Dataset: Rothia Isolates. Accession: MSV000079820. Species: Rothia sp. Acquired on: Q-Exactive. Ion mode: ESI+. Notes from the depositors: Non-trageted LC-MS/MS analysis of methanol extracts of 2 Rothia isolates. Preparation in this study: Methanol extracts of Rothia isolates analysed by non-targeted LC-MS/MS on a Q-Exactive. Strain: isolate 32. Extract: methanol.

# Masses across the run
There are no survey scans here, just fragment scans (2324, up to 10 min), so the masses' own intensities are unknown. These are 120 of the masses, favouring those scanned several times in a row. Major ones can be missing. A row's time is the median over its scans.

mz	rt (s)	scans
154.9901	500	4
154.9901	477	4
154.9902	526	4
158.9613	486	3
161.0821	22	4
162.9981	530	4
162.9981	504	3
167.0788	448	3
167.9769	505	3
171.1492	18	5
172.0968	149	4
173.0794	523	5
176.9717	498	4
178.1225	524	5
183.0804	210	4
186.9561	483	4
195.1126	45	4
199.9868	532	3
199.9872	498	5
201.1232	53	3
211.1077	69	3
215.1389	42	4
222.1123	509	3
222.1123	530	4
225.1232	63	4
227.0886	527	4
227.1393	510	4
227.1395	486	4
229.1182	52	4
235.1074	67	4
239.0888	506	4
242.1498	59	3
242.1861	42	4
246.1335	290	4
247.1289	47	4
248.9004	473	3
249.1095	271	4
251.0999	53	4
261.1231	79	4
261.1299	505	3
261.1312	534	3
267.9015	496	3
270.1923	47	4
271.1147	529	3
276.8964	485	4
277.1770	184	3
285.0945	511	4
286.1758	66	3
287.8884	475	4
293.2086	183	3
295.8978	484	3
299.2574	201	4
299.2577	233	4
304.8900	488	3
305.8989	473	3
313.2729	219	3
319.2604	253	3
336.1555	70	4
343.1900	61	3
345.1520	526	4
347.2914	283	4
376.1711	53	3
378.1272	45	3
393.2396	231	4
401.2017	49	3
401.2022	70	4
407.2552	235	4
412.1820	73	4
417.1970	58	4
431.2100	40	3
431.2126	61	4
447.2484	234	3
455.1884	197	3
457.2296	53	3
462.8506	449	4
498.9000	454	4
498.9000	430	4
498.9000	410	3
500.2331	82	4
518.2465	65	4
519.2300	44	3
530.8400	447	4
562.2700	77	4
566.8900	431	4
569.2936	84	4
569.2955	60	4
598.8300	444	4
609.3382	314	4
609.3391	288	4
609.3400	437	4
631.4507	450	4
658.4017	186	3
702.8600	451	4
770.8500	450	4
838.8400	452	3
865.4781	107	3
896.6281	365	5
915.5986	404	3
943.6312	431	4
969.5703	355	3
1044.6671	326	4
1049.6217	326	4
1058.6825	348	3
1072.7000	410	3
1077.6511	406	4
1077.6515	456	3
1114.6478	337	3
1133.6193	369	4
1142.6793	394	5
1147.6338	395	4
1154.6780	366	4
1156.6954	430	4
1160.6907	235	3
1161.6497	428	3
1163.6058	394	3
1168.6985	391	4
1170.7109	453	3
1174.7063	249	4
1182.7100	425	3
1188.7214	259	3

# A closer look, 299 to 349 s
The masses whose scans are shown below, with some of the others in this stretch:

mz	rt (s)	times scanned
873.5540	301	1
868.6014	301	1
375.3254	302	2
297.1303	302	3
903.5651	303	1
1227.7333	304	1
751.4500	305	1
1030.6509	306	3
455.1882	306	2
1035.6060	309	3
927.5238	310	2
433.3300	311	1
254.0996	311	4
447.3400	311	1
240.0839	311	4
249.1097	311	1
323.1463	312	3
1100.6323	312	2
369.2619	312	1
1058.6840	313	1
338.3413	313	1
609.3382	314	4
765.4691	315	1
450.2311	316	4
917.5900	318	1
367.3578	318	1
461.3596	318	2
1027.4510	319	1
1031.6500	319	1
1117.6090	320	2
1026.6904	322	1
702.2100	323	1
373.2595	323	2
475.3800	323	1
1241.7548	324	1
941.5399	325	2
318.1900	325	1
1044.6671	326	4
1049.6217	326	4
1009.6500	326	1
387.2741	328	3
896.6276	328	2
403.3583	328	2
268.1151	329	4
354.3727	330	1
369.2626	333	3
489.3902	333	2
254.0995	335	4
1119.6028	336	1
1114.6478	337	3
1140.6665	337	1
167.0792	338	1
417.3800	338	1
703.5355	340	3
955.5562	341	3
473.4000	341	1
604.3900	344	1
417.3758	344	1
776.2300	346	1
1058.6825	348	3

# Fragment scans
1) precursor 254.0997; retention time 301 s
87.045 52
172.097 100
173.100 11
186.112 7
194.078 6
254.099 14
[M+Na]+ of C10H17NO5; best candidate, uncertain: 2-[acetyl(2-acetyloxyethyl)amino]ethyl acetate, CC(=O)OCCN(CCOC(C)=O)C(C)=O. Confidence 0.65. Class: Carboxylic acids and derivatives.
Annotated peaks: 87.045: C4H7O2+ (C6H10NNaO3 lost); 172.097: C8H14NO3+ (C2H3NaO2 lost); 186.112: C9H16NO3+ (CHNaO2 lost); 194.078: C8H13NNaO3+ (C2H4O2 lost); 254.099: C10H17NNaO5+ (precursor)
Ranked candidates for C10H17NO5 [M+Na]+: 2-[acetyl(2-acetyloxyethyl)amino]ethyl acetate, CC(=O)OCCN(CCOC(C)=O)C(C)=O, p=0.65; not listed, p=0.35

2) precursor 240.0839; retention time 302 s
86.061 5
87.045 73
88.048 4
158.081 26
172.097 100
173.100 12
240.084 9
Fragments with one fitting formula: 172.097 C8H14NO3+, 158.081 C7H12NO3+, 87.045 C4H7O2+. Candidate ion formulas, none certain: C9H15NNaO5+, score 0.29. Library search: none.

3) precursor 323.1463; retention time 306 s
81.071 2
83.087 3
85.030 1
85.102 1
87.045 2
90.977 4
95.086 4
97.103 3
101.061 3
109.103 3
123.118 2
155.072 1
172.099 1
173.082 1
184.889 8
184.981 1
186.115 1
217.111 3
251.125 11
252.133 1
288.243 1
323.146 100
Best ion formula, uncertain: C15H24NaO6+. This ion alone may not settle the call.

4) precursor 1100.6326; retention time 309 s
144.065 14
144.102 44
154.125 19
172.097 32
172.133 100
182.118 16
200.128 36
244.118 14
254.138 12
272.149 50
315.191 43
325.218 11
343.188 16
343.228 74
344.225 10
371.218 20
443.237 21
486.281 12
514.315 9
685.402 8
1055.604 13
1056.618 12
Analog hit: valinomycin | CC1OC(=O)C(C(C)C)NC(=O)C(C(C)C)OC(=O)C(C(C)C)NC(=O)C(C)OC(=O)C(C(C)C)NC(=O)C(C(C)C)OC(=O)C(C(C)C)NC(=O)C(C)OC(=O)C(C(C)C)NC(=O)C(C(C)C)OC(=O)C(C(C)C)NC1=O | [M+NH4]+ | delta -28.0313 | -C2H4. Likely C52H86N6O18, observed as [M+NH4]+. The link is tentative.
Annotated peaks: 144.065: C6H10NO3+; 144.102: C7H14NO2+; 172.097: C8H14NO3+; 172.133: C9H18NO2+; 182.118: C10H16NO2+; 200.128: C10H18NO3+; 244.118: C11H18NO5+; 254.138: C13H20NO4+; 272.149: C13H22NO5+; 315.191: C15H27N2O5+; 343.188: C17H23N6O2+; 343.228: C25H29N+•; 344.225: C10H30N7O6+; 371.218: C18H31N2O6+; 1056.618: C51H88N6O17+•

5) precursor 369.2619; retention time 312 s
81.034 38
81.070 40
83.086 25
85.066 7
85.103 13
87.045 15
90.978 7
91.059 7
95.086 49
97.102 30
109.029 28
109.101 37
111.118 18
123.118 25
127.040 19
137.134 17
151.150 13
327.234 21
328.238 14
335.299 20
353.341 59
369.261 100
Fragments with one fitting formula: 109.101 C8H13+, 109.029 C6H5O2+, 97.102 C7H13+, 95.086 C7H11+, 83.086 C6H11+, 81.070 C6H9+. Formula: undetermined. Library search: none.

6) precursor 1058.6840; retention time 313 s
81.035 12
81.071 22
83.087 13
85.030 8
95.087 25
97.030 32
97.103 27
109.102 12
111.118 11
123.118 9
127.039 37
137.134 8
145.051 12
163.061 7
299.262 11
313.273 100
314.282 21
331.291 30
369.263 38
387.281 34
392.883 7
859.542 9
Fragments with one fitting formula: 145.051 C7H5N4+, 127.039 C6H7O3+. Formula: undetermined. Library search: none.

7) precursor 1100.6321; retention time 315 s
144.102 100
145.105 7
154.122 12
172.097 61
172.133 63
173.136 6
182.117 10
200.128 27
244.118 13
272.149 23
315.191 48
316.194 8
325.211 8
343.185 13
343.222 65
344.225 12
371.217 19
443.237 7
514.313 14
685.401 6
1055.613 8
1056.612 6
C52H90N7O18+; most likely C52H86N6O18 as [M+NH4]+. No structure assigned. Confidence 0.98.
Annotated peaks: 144.102: C7H14NO2+; 154.122: C9H16NO+; 172.097: C8H14NO3+; 172.133: C9H18NO2+; 182.117: C10H16NO2+; 200.128: C10H18NO3+; 244.118: C11H18NO5+; 272.149: C13H22NO5+; 315.191: C15H27N2O5+; 325.211: C17H29N2O4+; 343.222: C17H31N2O5+; 371.217: C18H31N2O6+; 443.237: C33H31O+; 1055.613: C51H87N6O17+ (CH3NO lost)
Ranked candidates for C52H86N6O18 [M+NH4]+: Streptodepsipeptide P11B, CC1OC(=O)C(C(C)C)NC(=O)C(C)OC(=O)C(C(C)C)NC(=O)C(C(C)C)OC(=O)C(C(C)C)NC(=O)C(C)OC(=O)C(C(C)C)NC(=O)C(C(C)C)OC(=O)C(C(C)C)NC(=O)C(C)OC(=O)C(C(C)C)NC1=O, p=0.13; not listed, p=0.87

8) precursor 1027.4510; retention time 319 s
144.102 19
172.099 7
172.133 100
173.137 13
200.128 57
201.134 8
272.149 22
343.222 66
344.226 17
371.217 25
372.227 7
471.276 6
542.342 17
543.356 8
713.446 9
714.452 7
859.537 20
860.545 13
Fragments with one fitting formula: 172.133 C9H18NO2+, 144.102 C7H14NO2+. Formula: undetermined. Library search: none.

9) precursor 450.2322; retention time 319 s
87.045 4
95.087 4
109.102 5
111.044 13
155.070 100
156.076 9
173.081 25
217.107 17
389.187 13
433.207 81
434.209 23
C20H36NO10+; most likely C20H32O10 as [M+NH4]+. No structure assigned. Confidence 0.98. Class: Carboxylic acids and derivatives.
Annotated peaks: 109.102: C8H13+; 111.044: C6H7O2+; 155.070: C8H11O3+; 173.081: C8H13O4+; 217.107: C10H17O5+; 433.207: C20H33O10+ (NH3 lost)
Ranked candidates for C20H32O10 [M+NH4]+: 1,4,7,14,17,20-hexaoxacyclohexacosane-8,13,21,26-tetrone, O=C1CCCCC(=O)OCCOCCOC(=O)CCCCC(=O)OCCOCCO1, p=0.55; not listed, p=0.45

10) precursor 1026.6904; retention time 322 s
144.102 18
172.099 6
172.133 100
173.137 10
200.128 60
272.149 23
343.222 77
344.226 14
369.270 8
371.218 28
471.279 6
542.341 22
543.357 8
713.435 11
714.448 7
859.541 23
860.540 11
Fragments with one fitting formula: 172.133 C9H18NO2+, 144.102 C7H14NO2+. Formula: undetermined. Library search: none.

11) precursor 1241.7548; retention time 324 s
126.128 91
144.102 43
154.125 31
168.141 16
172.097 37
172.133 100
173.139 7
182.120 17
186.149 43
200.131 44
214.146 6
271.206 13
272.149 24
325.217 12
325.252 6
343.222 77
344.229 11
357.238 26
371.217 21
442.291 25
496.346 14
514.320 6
Fragments with one fitting formula: 172.133 C9H18NO2+, 172.097 C8H14NO3+, 144.102 C7H14NO2+, 126.128 C8H16N+. Formula: undetermined. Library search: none.

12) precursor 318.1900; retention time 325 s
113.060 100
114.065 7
C15H28NO6+; most likely C15H24O6 as [M+NH4]+. No structure assigned. Confidence 0.89.
Annotated peaks: 113.060: C6H9O2+
Ranked candidates for C15H24O6 [M+NH4]+: 2-[2-(2-prop-2-enoyloxypropoxy)propoxy]propyl prop-2-enoate, C=CC(=O)OCC(C)OCC(C)OCC(C)OC(=O)C=C, p=0.09; C=C(C)C(=O)OCCOCCCOCCOC(=O)C(=C)C, p=0.04; not listed, p=0.87

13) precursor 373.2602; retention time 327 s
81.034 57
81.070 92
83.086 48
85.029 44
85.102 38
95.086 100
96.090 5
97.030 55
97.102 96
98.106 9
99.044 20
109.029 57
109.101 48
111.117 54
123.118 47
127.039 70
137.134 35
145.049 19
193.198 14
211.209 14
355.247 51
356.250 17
Ion formula C20H37O6+; adduct and structure open. Confidence 0.99.
Annotated peaks: 81.034: C5H5O+; 81.070: C6H9+; 83.086: C6H11+; 85.029: C4H5O2+; 85.102: C6H13+; 95.086: C7H11+; 97.102: C7H13+; 99.044: C5H7O2+; 109.029: C6H5O2+; 109.101: C8H13+; 111.117: C8H15+; 127.039: C6H7O3+; 145.049: C6H9O4+; 355.247: C20H35O5+ (H2O lost)

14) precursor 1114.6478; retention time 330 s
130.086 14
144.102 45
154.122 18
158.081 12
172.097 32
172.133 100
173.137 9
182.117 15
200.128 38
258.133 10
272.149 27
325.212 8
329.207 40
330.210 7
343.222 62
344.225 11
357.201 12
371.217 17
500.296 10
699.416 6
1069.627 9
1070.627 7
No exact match. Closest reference: valinomycin, CC1OC(=O)C(C(C)C)NC(=O)C(C(C)C)OC(=O)C(C(C)C)NC(=O)C(C)OC(=O)C(C(C)C)NC(=O)C(C(C)C)OC(=O)C(C(C)C)NC(=O)C(C)OC(=O)C(C(C)C)NC(=O)C(C(C)C)OC(=O)C(C(C)C)NC1=O ([M+NH4]+ 1128.6650), shifted by -14.0157 (-CH2). Ion C53H92N7O18+, neutral C53H88N6O18. Most simply one CH2 fewer (demethylated form or lower homolog), position undetermined. The scaffold is a hypothesis.
Annotated peaks: 130.086: C6H12NO2+; 144.102: C7H14NO2+; 154.122: C9H16NO+; 158.081: C7H12NO3+; 172.097: C8H14NO3+; 172.133: C9H18NO2+; 182.117: C10H16NO2+; 200.128: C10H18NO3+; 258.133: C12H20NO5+; 272.149: C13H22NO5+; 325.212: C17H29N2O4+; 329.207: C16H29N2O5+; 343.222: C17H31N2O5+; 357.201: C17H29N2O6+; 371.217: C18H31N2O6+; 1069.627: C52H89N6O17+ (CH3NO lost)

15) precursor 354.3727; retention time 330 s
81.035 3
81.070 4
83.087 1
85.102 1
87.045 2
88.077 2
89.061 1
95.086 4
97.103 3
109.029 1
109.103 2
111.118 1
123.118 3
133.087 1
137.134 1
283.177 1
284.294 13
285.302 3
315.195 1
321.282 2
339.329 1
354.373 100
[M+H]+ of C23H47NO; probably amylamine-C18:0, CCCCCCCCCCCCCCCCCC(=O)NCCCCC or a near isomer. Confidence 0.81. Class: Fatty Acyls.
Annotated peaks: 81.070: C6H9+; 85.102: C6H13+; 95.086: C7H11+; 111.118: C8H15+; 284.294: C18H38NO+ (C5H10 lost); 354.373: C23H48NO+ (precursor)
Ranked candidates for C23H47NO [M+H]+: amylamine-C18:0, CCCCCCCCCCCCCCCCCC(=O)NCCCCC, p=0.05; CCCCCCCCCCCCCCCCCC(=O)NCC(C)CC (in silico), p=0.05; N-(3-methylbutyl)octadecanamide, CCCCCCCCCCCCCCCCCC(=O)NCCC(C)C, p=0.04; not listed, p=0.86

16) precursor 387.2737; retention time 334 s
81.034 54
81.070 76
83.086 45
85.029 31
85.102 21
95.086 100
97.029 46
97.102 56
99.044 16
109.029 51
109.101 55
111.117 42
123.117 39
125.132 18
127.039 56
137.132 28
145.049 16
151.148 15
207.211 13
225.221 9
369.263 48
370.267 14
Ion formula C21H39O6+; adduct and structure open. Confidence 0.97.
Annotated peaks: 81.034: C5H5O+; 81.070: C6H9+; 83.086: C6H11+; 85.029: C4H5O2+; 85.102: C6H13+; 95.086: C7H11+; 97.029: C5H5O2+; 97.102: C7H13+; 99.044: C5H7O2+; 109.029: C6H5O2+; 109.101: C8H13+; 111.117: C8H15+; 123.117: C9H15+; 125.132: C9H17+; 127.039: C6H7O3+; 137.132: C10H17+; 145.049: C6H9O4+; 151.148: C11H19+; 207.211: C15H27+ (C6H12O6 lost); 225.221: C15H29O+ (C6H10O5 lost); 369.263: C21H37O5+ (H2O lost)

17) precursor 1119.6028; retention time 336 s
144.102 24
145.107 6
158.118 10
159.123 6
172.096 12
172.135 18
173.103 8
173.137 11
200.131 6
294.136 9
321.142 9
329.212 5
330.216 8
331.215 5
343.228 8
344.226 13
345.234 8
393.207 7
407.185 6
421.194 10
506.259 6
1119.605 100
Appears at about the same time as scan 14, and the two masses fit one molecule, C53H88N6O18, as [M+NH4]+ there and [M+Na]+ here. That would make the ion C53H88N6NaO18+.
Annotated peaks: 144.102: C7H14NO2+; 158.118: C8H16NO2+; 159.123: C6H15N4O+; 172.096: C8H14NO3+; 173.103: C6H13N4O2+; 200.131: C13H16N2+•; 321.142: C14H22N2NaO5+; 329.212: C21H29O3+; 331.215: C21H28N2Na+; 343.228: C22H31O3+; 344.226: C13H31N5NaO4+; 345.234: C24H29N2+; 1119.605: C53H88N6NaO18+ (precursor)

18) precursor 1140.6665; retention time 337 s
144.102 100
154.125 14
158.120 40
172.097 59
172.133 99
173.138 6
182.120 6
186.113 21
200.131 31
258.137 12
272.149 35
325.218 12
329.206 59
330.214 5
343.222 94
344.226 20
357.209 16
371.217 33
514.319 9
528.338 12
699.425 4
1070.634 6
Fragments with one fitting formula: 172.133 C9H18NO2+, 172.097 C8H14NO3+, 144.102 C7H14NO2+. Formula: undetermined. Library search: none.

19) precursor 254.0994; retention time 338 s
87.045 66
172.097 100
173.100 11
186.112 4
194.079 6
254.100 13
[M+Na]+ of C10H17NO5; best candidate, uncertain: 2-[acetyl(2-acetyloxyethyl)amino]ethyl acetate, CC(=O)OCCN(CCOC(C)=O)C(C)=O. Confidence 0.65. Class: Carboxylic acids and derivatives.
Annotated peaks: 87.045: C4H7O2+ (C6H10NNaO3 lost); 172.097: C8H14NO3+ (C2H3NaO2 lost); 186.112: C9H16NO3+ (CHNaO2 lost); 194.079: C8H13NNaO3+ (C2H4O2 lost); 254.100: C10H17NNaO5+ (precursor)
Ranked candidates for C10H17NO5 [M+Na]+: 2-[acetyl(2-acetyloxyethyl)amino]ethyl acetate, CC(=O)OCCN(CCOC(C)=O)C(C)=O, p=0.65; not listed, p=0.35

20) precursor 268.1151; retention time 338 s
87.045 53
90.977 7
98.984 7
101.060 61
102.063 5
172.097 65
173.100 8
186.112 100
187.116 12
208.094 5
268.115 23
C11H19NNaO5+; most likely C11H19NO5 as [M+Na]+. No structure assigned. Confidence 0.81. Class: Carboxylic acids and derivatives. This ion alone may not settle the call.
Annotated peaks: 87.045: C4H7O2+ (C7H12NNaO3 lost); 101.060: C5H9O2+ (C6H10NNaO3 lost); 172.097: C8H14NO3+ (C3H5NaO2 lost); 186.112: C9H16NO3+ (C2H3NaO2 lost); 208.094: C9H15NNaO3+ (C2H4O2 lost); 268.115: C11H19NNaO5+ (precursor)

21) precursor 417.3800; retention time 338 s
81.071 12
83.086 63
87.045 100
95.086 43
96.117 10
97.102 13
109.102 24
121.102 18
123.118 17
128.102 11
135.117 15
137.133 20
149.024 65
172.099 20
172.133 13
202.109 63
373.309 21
Fragments with one fitting formula: 135.117 C10H15+, 109.102 C8H13+, 95.086 C7H11+, 87.045 C4H7O2+. Formula: undetermined. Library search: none.

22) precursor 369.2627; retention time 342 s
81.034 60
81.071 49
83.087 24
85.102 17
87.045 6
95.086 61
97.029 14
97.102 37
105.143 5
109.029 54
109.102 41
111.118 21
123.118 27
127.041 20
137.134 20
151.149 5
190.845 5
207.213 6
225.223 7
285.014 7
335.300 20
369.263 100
Best ion formula, uncertain: C21H37O5+. This ion alone may not settle the call. Confidence 0.88.
Annotated peaks: 81.034: C5H5O+; 81.071: C6H9+; 95.086: C7H11+; 97.029: C5H5O2+; 97.102: C7H13+; 109.029: C6H5O2+; 109.102: C8H13+; 369.263: C21H37O5+ (precursor)

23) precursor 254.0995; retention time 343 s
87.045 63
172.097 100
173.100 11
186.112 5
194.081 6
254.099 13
[M+Na]+ of C10H17NO5; best candidate, uncertain: 2-[acetyl(2-acetyloxyethyl)amino]ethyl acetate, CC(=O)OCCN(CCOC(C)=O)C(C)=O. Confidence 0.65. Class: Carboxylic acids and derivatives.
Annotated peaks: 87.045: C4H7O2+ (C6H10NNaO3 lost); 172.097: C8H14NO3+ (C2H3NaO2 lost); 186.112: C9H16NO3+ (CHNaO2 lost); 194.081: C10H12NO3+; 254.099: C10H17NNaO5+ (precursor)
Ranked candidates for C10H17NO5 [M+Na]+: 2-[acetyl(2-acetyloxyethyl)amino]ethyl acetate, CC(=O)OCCN(CCOC(C)=O)C(C)=O, p=0.65; not listed, p=0.35

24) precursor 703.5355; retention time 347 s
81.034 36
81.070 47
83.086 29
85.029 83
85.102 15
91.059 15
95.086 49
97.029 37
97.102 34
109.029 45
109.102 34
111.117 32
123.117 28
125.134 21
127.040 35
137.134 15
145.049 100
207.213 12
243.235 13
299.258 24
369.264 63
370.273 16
Fragments with one fitting formula: 145.049 C6H9O4+, 123.117 C9H15+, 111.117 C8H15+, 109.102 C8H13+, 109.029 C6H5O2+, 97.102 C7H13+, 97.029 C5H5O2+, 95.086 C7H11+, 85.029 C4H5O2+, 81.070 C6H9+, 81.034 C5H5O+. Formula: undetermined. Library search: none.

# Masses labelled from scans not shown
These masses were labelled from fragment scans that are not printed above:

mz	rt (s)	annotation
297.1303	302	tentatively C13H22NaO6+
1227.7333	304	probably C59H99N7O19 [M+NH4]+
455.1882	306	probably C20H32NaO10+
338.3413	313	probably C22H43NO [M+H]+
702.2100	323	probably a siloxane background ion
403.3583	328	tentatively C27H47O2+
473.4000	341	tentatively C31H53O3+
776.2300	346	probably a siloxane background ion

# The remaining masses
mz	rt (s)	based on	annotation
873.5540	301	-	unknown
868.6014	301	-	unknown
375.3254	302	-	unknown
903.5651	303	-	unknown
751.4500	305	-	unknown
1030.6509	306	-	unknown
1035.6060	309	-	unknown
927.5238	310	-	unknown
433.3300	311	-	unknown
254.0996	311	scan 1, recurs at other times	tentatively 2-[acetyl(2-acetyloxyethyl)amino]ethyl acetate, C10H17NO5 [M+Na]+, usually a lab contaminant (perhaps background, or a peak's tail)
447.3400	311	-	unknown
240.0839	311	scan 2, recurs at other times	unknown (perhaps background, or a peak's tail)
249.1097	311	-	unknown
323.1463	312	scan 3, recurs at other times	tentatively C15H24NaO6+ (perhaps background, or a peak's tail)
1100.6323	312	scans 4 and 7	probably C52H86N6O18 [M+NH4]+
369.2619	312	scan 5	unknown
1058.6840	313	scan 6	unknown
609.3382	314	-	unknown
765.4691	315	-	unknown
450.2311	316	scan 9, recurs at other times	probably C20H32O10 [M+NH4]+ (perhaps background, or a peak's tail)
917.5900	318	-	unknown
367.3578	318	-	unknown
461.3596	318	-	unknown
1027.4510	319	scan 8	unknown
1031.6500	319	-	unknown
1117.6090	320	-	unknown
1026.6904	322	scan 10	unknown
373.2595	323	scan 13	C20H37O6+
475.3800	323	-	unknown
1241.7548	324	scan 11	unknown
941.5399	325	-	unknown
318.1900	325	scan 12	probably C15H24O6 [M+NH4]+
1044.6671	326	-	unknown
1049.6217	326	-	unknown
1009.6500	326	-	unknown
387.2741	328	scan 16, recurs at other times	C21H39O6+ (perhaps background, or a peak's tail)
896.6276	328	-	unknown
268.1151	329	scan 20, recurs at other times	probably C11H19NO5 [M+Na]+ (perhaps background, or a peak's tail)
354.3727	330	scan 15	likely amylamine-C18:0 or an isomer, C23H47NO [M+H]+
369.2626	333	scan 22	tentatively C21H37O5+
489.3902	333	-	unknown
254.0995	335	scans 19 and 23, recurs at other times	tentatively 2-[acetyl(2-acetyloxyethyl)amino]ethyl acetate, C10H17NO5 [M+Na]+, usually a lab contaminant (perhaps background, or a peak's tail)
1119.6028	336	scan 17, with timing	probably [M+Na]+ of the molecule that gives 1114.6478 (C53H88N6O18)
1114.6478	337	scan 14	probably C53H88N6O18 [M+NH4]+
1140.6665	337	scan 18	unknown
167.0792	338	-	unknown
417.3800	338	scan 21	unknown
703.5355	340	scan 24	unknown
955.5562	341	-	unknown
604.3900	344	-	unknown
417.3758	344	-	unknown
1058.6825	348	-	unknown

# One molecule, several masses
- At 337 s, 2 masses probably come from one molecule, C53H88N6O18: 1114.6478 [M+NH4]+ and 1119.6028 [M+Na]+.